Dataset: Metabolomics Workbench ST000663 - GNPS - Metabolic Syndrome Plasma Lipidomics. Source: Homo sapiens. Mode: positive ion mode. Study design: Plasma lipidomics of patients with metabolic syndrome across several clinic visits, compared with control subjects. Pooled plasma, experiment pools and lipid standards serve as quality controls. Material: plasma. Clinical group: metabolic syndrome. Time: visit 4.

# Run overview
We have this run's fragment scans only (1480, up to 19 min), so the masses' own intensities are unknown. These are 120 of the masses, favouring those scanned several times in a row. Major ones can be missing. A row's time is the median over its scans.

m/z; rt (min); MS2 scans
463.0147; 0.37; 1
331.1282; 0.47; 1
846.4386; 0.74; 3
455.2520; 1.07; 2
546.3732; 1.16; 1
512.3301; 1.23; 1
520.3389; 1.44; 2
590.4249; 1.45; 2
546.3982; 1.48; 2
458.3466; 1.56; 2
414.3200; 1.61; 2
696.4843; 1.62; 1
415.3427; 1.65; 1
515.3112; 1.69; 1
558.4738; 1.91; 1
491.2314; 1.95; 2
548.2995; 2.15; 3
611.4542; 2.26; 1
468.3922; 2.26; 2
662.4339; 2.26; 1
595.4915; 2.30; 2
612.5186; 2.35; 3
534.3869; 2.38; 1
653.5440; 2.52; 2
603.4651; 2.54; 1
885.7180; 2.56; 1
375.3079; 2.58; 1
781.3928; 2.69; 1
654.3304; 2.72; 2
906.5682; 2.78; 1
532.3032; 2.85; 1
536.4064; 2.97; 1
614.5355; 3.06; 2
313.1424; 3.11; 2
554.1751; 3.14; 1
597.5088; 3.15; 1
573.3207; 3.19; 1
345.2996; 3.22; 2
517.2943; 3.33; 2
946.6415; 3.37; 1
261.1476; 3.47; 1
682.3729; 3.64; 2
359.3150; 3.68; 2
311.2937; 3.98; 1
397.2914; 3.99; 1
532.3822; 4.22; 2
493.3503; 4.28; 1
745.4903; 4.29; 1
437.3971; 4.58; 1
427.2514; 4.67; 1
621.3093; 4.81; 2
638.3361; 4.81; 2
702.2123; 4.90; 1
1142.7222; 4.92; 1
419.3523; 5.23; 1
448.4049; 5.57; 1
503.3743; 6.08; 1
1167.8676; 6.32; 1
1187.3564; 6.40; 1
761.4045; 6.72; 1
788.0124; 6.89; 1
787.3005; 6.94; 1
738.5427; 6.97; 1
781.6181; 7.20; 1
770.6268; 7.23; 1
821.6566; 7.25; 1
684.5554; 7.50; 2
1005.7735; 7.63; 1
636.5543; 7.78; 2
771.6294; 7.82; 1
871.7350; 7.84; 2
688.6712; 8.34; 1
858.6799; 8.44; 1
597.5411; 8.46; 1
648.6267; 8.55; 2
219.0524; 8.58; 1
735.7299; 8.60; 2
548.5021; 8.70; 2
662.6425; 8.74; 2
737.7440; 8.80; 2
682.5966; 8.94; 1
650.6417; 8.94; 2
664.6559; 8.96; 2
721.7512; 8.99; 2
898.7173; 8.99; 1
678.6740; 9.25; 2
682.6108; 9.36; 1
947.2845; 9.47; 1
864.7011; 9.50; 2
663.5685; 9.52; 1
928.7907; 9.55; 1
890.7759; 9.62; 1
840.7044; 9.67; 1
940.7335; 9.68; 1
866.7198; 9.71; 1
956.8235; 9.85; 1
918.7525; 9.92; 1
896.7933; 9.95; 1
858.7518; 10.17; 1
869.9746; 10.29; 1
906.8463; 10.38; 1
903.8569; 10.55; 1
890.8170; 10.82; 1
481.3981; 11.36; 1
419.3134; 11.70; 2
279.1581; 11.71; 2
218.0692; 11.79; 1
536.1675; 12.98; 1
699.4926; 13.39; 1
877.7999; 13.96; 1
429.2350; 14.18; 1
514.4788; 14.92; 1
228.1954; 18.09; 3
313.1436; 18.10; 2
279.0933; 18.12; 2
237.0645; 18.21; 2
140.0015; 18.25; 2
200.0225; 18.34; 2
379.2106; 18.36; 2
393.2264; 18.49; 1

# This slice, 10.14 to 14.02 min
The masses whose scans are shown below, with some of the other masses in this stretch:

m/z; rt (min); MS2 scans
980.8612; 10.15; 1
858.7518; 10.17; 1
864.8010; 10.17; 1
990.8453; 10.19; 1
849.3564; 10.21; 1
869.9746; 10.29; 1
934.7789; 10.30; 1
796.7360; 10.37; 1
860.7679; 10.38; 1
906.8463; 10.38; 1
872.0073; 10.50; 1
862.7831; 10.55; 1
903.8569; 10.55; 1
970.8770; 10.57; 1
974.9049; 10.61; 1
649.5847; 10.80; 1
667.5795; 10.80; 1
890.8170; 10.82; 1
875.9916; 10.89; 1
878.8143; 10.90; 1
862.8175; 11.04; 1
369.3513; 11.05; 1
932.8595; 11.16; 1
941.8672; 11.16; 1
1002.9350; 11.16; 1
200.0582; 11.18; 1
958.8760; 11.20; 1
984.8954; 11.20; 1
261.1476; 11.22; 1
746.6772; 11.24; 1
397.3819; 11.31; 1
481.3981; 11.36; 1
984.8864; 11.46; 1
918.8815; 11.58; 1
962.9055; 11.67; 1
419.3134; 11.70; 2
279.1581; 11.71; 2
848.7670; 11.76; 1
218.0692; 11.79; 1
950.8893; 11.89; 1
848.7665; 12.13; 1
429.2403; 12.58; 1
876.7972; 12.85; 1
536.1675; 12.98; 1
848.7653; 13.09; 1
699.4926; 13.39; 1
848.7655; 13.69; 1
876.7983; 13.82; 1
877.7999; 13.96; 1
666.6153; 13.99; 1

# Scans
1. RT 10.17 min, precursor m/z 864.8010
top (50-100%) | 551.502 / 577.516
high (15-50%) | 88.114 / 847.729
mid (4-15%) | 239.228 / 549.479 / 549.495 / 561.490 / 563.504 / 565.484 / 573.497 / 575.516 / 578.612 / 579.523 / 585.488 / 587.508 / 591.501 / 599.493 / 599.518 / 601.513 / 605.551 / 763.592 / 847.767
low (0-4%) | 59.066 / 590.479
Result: The ion is C54H106NO6+. Likely class: Glycerolipids.

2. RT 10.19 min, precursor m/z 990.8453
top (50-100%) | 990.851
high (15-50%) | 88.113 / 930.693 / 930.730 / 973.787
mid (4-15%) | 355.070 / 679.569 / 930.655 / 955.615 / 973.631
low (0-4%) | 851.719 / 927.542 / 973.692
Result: Best ion formula, uncertain: C64H112NO6+.

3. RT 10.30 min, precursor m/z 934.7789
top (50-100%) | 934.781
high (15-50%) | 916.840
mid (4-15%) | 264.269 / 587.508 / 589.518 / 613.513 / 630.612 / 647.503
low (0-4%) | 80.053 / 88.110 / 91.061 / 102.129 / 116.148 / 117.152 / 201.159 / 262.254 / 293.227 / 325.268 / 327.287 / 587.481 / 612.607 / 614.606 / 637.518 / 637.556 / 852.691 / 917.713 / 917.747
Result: The ion is C60H104NO6+. This scan alone may not settle the call.

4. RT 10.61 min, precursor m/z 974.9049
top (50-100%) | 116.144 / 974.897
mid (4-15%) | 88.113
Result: Fragments with one fitting formula: 116.144 C7H18N+, 88.113 C5H14N+.

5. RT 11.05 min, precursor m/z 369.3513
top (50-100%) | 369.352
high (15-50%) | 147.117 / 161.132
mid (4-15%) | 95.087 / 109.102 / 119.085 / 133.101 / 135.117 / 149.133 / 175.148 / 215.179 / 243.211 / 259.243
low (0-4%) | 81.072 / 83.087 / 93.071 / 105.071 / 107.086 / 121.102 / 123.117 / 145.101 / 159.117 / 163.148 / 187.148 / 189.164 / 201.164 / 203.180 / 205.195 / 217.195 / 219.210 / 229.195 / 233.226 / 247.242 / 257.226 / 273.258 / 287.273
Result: The ion is C27H45+.

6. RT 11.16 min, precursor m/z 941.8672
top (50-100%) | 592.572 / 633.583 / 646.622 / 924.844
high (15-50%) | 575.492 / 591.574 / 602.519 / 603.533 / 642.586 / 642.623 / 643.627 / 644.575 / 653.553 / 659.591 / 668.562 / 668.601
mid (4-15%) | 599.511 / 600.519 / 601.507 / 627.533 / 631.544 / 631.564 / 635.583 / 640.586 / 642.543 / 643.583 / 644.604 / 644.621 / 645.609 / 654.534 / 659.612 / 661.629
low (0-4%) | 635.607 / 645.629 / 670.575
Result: Losses from the precursor: NH3 to 924.844. Best ion formula, uncertain: C61H114NO5+. What was isolated is the M+1 isotope of that ion.

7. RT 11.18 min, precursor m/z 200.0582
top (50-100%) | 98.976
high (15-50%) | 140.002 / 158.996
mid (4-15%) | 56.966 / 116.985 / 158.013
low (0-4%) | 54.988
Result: Reads as calcium adduct ion (CaC7H14NO3+).

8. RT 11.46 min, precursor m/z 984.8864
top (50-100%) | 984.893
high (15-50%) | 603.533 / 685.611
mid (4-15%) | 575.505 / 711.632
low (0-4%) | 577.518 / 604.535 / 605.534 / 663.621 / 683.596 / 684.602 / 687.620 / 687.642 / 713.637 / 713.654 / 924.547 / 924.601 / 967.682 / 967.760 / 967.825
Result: Lipid: TG 60:4 (C63H114O6, [M+NH4]+).

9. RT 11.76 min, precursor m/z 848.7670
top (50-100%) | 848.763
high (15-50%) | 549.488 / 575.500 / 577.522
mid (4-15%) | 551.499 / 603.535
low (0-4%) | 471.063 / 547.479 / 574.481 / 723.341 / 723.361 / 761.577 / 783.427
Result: Fragments: 577.522 C37H69O4+, 549.488 C35H65O4+. triacylglycerol; TG 50:2; C53H98O6; [M+NH4]+.

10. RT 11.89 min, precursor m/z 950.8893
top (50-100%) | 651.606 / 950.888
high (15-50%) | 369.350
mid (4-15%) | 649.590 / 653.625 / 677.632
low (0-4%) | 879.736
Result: Best ion formula, uncertain: C63H116NO4+.
Candidates for C63H112O4 [M+NH4]+, with the chance of each:
  CCCCCCCCC=CCCCCCCCC(=O)OC(CCCCCC)CCCCCCCCCCC(=O)OC1CCC2(C)C(=CCC3C2CCC2(C)C(C(C)CCCC(C)C)CCC32)C1 (in silico) (0.11)
  something else (0.89)

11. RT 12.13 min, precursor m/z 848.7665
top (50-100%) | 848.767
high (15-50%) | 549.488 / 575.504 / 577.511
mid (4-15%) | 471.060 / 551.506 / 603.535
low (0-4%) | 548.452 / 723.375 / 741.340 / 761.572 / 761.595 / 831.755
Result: Peaks explained: 603.535 C39H71O4+, 575.504 C37H67O4+, 551.506 C35H67O4+, 549.488 C35H65O4+. Level 3: TG 50:2 | C53H98O6 | [M+NH4]+.

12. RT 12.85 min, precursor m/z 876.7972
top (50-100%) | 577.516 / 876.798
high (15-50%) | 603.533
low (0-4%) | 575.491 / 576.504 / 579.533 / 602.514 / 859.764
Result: Lipid: TG 52:2 (C55H102O6, [M+NH4]+).

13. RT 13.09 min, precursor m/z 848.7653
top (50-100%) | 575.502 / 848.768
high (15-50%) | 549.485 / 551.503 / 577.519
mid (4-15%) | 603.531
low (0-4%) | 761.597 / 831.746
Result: Level 3: TG 50:2 | C53H98O6 | [M+NH4]+.

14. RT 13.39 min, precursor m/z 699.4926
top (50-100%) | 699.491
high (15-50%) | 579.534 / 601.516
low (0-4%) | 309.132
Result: Losses from the precursor: H3PO4 to 601.516. Ion C37H73NaO8P+, likely [M+Na]+ of C37H73O8P; structure open. This scan alone may not settle the call.

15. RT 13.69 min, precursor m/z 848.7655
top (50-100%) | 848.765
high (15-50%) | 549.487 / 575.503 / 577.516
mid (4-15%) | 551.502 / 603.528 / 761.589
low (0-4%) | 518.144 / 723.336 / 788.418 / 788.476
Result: Assigned ions: 575.503 C37H67O4+, 551.502 C35H67O4+, 549.487 C35H65O4+. Lipid: TG 50:2 (C53H98O6, [M+NH4]+).

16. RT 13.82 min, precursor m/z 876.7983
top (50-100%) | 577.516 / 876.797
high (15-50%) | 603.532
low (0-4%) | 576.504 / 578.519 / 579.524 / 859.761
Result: Lipid: TG 52:2 (C55H102O6, [M+NH4]+).

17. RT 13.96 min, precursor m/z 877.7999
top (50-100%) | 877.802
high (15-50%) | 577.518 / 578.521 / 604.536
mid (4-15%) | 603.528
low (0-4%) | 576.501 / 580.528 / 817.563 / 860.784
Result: Best ion formula, uncertain: C55H106NO6+. What was isolated is the M+1 isotope of that ion.

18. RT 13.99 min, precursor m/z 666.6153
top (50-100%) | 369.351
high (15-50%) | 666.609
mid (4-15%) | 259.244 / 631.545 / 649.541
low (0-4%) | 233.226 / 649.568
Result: [M+NH4]+ of CE 18:2, C45H76O2 (rule-based lipid annotation). The chain is known only by its carbons and double bonds.

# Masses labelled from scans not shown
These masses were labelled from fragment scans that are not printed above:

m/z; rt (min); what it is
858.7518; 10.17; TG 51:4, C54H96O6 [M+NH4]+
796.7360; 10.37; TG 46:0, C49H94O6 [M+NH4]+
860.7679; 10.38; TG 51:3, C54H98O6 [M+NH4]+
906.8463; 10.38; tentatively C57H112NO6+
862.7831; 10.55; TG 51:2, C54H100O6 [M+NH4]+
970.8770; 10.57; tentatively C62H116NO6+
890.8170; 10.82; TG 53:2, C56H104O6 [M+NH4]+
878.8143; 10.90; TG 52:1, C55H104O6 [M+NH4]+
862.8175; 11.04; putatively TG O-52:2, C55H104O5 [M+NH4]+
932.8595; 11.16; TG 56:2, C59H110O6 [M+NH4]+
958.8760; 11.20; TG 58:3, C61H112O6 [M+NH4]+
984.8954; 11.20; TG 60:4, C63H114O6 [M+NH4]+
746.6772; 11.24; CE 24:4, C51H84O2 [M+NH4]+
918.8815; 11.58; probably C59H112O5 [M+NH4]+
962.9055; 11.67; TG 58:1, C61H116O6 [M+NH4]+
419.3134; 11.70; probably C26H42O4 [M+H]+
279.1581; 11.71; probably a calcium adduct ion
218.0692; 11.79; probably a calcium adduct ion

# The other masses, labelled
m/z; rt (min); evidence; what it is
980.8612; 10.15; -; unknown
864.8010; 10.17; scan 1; C54H106NO6+
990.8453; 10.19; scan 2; tentatively C64H112NO6+
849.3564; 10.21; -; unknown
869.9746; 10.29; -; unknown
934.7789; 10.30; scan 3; probably C60H104NO6+
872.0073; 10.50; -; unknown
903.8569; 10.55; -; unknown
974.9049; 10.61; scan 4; unknown
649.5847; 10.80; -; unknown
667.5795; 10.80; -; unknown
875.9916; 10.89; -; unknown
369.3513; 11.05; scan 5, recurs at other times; C27H45+ (perhaps background, or a peak's tail)
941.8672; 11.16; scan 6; perhaps an isotope peak of C61H114NO5+
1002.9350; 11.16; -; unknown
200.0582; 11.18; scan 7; probably a calcium adduct ion
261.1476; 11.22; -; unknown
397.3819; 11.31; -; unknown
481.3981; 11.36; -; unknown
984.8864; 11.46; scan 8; TG 60:4, C63H114O6 [M+NH4]+
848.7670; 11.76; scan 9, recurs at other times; TG 50:2, C53H98O6 [M+NH4]+ (perhaps background, or a peak's tail)
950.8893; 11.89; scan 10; tentatively C63H116NO4+
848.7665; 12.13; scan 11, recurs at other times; TG 50:2, C53H98O6 [M+NH4]+ (perhaps background, or a peak's tail)
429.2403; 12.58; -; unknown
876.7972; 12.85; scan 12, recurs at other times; TG 52:2, C55H102O6 [M+NH4]+ (perhaps background, or a peak's tail)
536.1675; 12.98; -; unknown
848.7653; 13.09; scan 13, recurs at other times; TG 50:2, C53H98O6 [M+NH4]+ (perhaps background, or a peak's tail)
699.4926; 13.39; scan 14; probably C37H73O8P [M+Na]+
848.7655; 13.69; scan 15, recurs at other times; TG 50:2, C53H98O6 [M+NH4]+ (perhaps background, or a peak's tail)
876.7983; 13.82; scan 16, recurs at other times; TG 52:2, C55H102O6 [M+NH4]+ (perhaps background, or a peak's tail)
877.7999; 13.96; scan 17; perhaps an isotope peak of C55H106NO6+
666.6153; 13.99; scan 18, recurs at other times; CE 18:2, C45H76O2 [M+NH4]+ (perhaps background, or a peak's tail)